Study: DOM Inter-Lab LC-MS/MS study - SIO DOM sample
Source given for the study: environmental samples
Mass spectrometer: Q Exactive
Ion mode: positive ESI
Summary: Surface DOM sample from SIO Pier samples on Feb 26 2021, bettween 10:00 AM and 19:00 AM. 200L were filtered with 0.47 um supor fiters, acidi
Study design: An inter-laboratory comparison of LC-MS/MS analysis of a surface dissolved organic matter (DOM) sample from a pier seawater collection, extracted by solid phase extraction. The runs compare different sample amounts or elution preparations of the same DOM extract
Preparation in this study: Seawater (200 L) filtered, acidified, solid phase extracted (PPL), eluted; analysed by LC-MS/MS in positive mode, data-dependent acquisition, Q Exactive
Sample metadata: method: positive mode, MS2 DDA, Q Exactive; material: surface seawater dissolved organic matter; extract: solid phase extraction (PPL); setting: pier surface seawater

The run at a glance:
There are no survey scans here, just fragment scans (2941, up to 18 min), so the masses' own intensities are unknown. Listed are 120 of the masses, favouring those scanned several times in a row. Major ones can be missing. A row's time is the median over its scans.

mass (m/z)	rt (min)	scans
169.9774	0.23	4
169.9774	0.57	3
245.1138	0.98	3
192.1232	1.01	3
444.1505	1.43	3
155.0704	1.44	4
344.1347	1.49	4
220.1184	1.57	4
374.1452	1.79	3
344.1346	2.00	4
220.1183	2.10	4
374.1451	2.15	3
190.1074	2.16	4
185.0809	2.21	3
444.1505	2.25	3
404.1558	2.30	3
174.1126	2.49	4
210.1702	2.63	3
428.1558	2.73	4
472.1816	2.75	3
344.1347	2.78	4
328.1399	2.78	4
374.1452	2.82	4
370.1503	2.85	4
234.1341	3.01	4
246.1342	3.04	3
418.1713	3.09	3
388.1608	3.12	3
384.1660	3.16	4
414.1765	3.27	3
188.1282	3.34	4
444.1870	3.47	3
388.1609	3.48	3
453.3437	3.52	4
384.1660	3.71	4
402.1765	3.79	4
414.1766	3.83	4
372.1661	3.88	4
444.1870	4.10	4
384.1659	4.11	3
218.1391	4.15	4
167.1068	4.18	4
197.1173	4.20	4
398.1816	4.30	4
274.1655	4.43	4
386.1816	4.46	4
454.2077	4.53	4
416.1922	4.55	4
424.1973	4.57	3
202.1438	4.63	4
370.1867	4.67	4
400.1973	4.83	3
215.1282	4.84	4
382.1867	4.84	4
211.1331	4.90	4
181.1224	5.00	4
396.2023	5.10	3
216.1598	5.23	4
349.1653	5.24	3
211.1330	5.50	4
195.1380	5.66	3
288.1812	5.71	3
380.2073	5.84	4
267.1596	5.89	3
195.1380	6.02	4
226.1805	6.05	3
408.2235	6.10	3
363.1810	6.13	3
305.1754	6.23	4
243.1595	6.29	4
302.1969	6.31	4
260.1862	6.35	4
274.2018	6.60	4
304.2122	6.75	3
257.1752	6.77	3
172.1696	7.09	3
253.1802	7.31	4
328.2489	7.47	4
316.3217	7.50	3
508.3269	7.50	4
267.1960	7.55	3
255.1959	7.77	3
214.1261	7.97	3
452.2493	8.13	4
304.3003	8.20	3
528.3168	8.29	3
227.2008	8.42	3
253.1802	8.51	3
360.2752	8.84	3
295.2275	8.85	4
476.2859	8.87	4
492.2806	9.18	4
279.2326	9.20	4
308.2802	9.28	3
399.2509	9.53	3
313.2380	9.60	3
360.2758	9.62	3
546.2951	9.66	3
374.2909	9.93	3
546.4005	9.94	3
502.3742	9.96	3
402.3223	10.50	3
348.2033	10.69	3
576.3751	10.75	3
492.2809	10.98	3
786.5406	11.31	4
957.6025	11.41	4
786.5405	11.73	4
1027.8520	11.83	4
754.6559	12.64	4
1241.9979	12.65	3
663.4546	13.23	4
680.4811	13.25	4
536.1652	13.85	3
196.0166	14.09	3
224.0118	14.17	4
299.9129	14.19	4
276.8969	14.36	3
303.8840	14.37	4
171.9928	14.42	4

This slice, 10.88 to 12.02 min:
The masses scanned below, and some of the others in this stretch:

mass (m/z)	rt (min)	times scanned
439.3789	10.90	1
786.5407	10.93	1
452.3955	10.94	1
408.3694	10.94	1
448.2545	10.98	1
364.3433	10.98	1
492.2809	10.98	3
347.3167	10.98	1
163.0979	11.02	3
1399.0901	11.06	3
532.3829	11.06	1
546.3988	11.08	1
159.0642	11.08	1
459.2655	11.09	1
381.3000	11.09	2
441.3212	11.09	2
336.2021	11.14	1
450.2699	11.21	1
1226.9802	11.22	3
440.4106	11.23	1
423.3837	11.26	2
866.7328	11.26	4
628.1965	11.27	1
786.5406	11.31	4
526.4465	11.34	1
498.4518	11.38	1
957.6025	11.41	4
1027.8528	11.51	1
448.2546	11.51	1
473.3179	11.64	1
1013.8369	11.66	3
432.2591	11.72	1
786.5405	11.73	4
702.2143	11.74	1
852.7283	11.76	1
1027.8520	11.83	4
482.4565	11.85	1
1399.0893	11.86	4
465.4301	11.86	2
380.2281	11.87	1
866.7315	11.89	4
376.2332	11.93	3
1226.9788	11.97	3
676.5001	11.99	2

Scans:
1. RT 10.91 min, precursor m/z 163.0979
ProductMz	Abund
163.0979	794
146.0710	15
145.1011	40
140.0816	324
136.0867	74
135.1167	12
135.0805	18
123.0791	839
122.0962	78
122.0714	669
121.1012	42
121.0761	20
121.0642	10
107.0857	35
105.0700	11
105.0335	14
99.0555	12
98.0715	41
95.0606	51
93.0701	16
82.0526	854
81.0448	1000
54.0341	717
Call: Ion formula C8H11N4+; adduct and structure open.

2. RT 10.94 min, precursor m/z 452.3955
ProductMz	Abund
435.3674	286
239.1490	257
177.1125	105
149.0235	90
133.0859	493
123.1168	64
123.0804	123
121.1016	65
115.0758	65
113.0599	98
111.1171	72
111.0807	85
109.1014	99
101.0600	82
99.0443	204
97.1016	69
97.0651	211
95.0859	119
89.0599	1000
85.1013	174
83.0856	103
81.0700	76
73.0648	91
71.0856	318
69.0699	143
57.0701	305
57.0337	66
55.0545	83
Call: Ion C24H54NO6+, likely [M+NH4]+ of C24H50O6; structure open. Likely class: Organooxygen compounds.
Possible structures for C24H50O6 [M+NH4]+ (probability): CCCCCCCCCCCCCCOCCOCCOCCOCCOCCO 0.54; other 0.46

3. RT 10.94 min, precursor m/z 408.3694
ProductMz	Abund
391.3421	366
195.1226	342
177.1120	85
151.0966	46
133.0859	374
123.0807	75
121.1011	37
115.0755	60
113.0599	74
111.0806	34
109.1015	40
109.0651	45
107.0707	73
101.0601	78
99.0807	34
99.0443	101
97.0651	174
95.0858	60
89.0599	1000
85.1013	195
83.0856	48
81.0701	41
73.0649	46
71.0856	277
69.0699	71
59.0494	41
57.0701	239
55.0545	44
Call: Precursor loses NH3 to 391.3421. [M+NH4]+ of C22H46O5; a weak lead is 2-[2-[2-(2-tetradecoxyethoxy)ethoxy]ethoxy]ethanol, CCCCCCCCCCCCCCOCCOCCOCCOCCO or something close to it. Likely class: Organooxygen compounds.

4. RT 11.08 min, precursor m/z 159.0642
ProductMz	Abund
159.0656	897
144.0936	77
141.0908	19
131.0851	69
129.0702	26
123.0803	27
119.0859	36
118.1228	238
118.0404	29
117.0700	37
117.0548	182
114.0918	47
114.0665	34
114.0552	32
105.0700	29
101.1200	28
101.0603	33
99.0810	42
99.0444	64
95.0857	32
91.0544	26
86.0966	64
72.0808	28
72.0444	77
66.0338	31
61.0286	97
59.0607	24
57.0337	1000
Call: Ion C7H11O4+, likely [M+H]+ of C7H10O4; structure open.

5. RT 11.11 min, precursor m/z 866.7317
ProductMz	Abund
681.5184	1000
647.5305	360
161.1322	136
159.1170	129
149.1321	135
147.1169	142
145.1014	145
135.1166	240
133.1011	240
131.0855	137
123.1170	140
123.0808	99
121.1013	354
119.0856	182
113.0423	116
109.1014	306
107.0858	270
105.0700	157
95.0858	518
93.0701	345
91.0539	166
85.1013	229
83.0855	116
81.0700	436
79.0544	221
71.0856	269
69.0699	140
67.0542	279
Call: By mass alone: 109.1014 C8H13+, 95.0858 C7H11+, 93.0701 C7H9+, 81.0700 C6H9+, 67.0542 C5H7+. No confident formula. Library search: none.

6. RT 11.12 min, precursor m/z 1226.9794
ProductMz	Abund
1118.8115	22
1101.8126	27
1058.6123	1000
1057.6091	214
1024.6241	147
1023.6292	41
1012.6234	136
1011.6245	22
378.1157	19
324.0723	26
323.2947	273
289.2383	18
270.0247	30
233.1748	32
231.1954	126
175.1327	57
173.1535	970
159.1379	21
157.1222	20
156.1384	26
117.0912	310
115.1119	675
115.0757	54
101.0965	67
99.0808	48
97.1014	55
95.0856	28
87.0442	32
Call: By mass alone: 173.1535 C10H21O2+, 117.0912 C6H13O2+, 115.1119 C7H15O+, 101.0965 C6H13O+, 97.1014 C7H13+. No confident formula. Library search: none.

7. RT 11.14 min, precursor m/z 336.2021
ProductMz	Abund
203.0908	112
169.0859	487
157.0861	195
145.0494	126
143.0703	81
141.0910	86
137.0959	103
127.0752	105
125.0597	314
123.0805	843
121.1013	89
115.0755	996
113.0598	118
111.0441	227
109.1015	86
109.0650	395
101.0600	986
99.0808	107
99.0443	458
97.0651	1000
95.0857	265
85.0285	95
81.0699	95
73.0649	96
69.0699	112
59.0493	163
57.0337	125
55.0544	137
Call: Ion C15H30NO7+, likely [M+NH4]+ of C15H26O7; structure open.

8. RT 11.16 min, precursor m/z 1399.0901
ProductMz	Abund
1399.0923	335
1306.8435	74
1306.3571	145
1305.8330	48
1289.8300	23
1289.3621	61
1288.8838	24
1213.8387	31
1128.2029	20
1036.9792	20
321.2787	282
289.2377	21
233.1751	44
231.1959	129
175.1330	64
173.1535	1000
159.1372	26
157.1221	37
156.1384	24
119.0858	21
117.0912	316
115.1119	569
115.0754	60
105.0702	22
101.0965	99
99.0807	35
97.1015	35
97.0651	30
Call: By mass alone: 173.1535 C10H21O2+, 117.0912 C6H13O2+, 115.1119 C7H15O+, 115.0754 C6H11O2+, 101.0965 C6H13O+. No confident formula. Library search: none.

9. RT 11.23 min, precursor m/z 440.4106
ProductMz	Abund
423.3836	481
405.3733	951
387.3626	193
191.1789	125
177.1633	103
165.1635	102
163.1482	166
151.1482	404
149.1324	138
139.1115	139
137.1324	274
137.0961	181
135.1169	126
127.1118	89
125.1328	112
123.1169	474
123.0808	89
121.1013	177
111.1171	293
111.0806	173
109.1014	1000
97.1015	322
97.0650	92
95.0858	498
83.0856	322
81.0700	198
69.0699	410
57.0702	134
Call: Ion formula C27H54NO3+; adduct and structure open.

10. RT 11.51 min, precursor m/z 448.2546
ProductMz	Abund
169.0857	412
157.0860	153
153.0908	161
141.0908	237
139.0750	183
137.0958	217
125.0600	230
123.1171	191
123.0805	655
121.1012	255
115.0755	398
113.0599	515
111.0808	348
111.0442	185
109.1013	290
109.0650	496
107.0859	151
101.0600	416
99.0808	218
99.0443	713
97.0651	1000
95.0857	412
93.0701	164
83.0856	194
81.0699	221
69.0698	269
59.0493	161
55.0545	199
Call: By mass alone: 113.0599 C6H9O2+, 109.0650 C7H9O+, 101.0600 C5H9O2+, 99.0443 C5H7O2+, 97.0651 C6H9O+. Formula candidates: C21H38NO9+, score 0.86. The first would be C21H34O9 as [M+NH4]+. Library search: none.

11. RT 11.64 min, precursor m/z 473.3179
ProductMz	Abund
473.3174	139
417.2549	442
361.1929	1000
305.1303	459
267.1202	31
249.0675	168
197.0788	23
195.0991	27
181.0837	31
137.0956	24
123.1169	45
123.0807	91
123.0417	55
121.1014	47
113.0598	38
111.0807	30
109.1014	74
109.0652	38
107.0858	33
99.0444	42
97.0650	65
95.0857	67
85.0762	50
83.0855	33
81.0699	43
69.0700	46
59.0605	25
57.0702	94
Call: Precursor loses C4H8 to 417.2549. By mass alone: 109.1014 C8H13+, 97.0650 C6H9O+, 95.0857 C7H11+, 85.0762 C4H9N2+, 57.0702 C4H9+. No confident formula. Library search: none.

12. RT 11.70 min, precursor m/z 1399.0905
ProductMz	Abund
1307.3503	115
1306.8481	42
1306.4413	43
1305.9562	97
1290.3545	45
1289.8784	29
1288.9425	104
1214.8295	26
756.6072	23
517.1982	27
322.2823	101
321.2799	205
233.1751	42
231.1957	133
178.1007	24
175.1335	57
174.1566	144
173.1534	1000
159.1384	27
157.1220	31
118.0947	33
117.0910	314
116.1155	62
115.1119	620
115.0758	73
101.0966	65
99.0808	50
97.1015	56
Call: By mass alone: 117.0910 C6H13O2+, 115.1119 C7H15O+, 115.0758 C6H11O2+, 101.0966 C6H13O+, 97.1015 C7H13+. No confident formula. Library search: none.

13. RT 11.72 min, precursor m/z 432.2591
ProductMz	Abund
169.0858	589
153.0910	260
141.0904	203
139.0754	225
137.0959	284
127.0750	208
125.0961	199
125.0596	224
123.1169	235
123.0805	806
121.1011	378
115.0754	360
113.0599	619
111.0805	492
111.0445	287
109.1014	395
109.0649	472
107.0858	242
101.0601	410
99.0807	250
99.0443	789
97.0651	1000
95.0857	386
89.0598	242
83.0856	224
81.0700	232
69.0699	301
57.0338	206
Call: Ion C21H38NO8+, likely [M+NH4]+ of C21H34O8; structure open.

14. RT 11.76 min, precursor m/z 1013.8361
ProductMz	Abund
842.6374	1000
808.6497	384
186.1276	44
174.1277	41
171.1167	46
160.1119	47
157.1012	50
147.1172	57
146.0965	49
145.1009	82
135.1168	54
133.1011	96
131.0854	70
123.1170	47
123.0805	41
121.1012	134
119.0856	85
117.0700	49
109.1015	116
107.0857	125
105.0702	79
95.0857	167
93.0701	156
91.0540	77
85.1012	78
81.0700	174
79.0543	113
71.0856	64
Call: By mass alone: 109.1015 C8H13+, 107.0857 C8H11+, 95.0857 C7H11+, 93.0701 C7H9+, 81.0700 C6H9+. No confident formula. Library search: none.

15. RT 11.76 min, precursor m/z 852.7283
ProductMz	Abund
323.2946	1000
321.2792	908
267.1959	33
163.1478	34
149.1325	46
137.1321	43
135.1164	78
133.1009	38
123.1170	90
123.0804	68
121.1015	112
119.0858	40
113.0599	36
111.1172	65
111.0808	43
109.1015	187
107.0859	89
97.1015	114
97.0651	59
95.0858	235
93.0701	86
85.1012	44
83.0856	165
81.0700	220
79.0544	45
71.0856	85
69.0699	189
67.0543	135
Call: Ion C51H98NO8+, likely [M+NH4]+ of C51H94O8; structure open.

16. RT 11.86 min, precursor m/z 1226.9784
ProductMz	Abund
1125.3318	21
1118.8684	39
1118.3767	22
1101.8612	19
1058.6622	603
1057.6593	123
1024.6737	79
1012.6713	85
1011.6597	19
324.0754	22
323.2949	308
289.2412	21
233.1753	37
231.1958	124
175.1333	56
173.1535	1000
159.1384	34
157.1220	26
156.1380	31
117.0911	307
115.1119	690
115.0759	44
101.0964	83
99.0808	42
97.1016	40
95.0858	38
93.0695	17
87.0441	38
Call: By mass alone: 173.1535 C10H21O2+, 117.0911 C6H13O2+, 115.1119 C7H15O+, 101.0964 C6H13O+. No confident formula. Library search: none.

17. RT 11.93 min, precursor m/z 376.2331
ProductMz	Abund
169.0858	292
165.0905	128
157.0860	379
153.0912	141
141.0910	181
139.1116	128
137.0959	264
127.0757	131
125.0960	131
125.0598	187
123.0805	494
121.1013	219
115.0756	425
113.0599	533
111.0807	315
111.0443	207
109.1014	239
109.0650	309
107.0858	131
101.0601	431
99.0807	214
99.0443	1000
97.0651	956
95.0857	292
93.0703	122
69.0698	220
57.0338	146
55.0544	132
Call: Tentative composition C18H34NO7+.
Possible structures for C18H30O7 [M+NH4]+ (probability): COC(=O)C=C(C)C(O)C1OCC(CC=CC(C)C(C)O)C(O)C1O 0.14; COC(=O)C=C(C)CC1OCC(O)(CC=CC(C)C(C)O)C(O)C1O 0.04; other 0.82

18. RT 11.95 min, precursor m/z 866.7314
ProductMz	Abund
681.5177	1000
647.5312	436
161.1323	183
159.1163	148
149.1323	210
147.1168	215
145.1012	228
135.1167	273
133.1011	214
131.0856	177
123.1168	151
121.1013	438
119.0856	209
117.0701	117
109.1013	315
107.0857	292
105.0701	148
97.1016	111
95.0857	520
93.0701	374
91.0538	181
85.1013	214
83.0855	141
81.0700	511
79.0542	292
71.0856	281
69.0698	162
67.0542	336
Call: By mass alone: 109.1013 C8H13+, 95.0857 C7H11+, 93.0701 C7H9+, 81.0700 C6H9+, 67.0542 C5H7+. No confident formula. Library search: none.

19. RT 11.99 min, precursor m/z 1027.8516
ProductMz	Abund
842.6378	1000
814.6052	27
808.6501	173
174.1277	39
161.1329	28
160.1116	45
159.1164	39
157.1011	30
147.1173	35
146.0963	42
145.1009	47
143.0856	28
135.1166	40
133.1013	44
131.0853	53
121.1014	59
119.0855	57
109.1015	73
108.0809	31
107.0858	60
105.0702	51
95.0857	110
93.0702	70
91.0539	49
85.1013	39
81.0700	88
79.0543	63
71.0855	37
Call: By mass alone: 109.1015 C8H13+, 95.0857 C7H11+, 93.0702 C7H9+, 81.0700 C6H9+, 79.0543 C6H7+. No confident formula. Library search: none.

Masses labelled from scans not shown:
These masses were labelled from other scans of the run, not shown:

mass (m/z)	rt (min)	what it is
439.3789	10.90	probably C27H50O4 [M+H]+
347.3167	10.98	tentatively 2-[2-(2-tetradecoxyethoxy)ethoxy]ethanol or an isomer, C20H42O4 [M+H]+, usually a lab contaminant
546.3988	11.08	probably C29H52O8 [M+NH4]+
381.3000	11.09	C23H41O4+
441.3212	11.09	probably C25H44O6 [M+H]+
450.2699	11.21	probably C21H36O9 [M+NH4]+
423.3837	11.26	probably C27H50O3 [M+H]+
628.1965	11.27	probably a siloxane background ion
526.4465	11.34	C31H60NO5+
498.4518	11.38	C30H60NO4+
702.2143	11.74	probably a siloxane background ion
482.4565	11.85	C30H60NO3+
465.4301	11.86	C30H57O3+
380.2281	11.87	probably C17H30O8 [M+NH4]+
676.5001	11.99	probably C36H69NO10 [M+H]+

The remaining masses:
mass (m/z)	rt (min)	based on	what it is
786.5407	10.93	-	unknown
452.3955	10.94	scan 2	probably C24H50O6 [M+NH4]+
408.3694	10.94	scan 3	tentatively 2-[2-[2-(2-tetradecoxyethoxy)ethoxy]ethoxy]ethanol or an isomer, C22H46O5 [M+NH4]+, usually a lab contaminant
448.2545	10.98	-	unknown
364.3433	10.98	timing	probably [M+NH4]+ of the molecule that gives 347.3167 (tentatively 2-[2-(2-tetradecoxyethoxy)ethoxy]ethanol or an isomer), usually a lab contaminant
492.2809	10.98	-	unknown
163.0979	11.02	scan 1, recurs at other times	C8H11N4+ (perhaps background, or a peak's tail)
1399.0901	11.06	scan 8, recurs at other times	unknown (perhaps background, or a peak's tail)
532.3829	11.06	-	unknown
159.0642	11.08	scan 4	probably C7H10O4 [M+H]+
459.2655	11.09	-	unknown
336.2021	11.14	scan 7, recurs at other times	probably C15H26O7 [M+NH4]+ (perhaps background, or a peak's tail)
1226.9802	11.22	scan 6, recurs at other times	unknown (perhaps background, or a peak's tail)
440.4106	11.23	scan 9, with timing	probably [M+NH4]+ of the molecule that gives 423.3837 (C27H50O3)
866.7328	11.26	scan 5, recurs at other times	unknown (perhaps background, or a peak's tail)
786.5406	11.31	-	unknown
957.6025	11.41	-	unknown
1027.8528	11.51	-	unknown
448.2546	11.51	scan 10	unknown
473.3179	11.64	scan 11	unknown
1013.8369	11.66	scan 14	unknown
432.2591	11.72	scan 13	probably C21H34O8 [M+NH4]+
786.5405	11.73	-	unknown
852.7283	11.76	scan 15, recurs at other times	probably C51H94O8 [M+NH4]+ (perhaps background, or a peak's tail)
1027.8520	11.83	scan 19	unknown
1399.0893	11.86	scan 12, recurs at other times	unknown (perhaps background, or a peak's tail)
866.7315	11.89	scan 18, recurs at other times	unknown (perhaps background, or a peak's tail)
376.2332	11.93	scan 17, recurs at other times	tentatively C18H34NO7+ (perhaps background, or a peak's tail)
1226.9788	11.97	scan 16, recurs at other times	unknown (perhaps background, or a peak's tail)

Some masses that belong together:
- At 10.98 min, 2 masses probably come from one molecule, tentatively 2-[2-(2-tetradecoxyethoxy)ethoxy]ethanol or an isomer (C20H42O4), usually a lab contaminant: 347.3167 [M+H]+ and 364.3433 [M+NH4]+.
- At 11.26 min, 2 masses probably come from one molecule, C27H50O3: 423.3837 [M+H]+ and 440.4106 [M+NH4]+.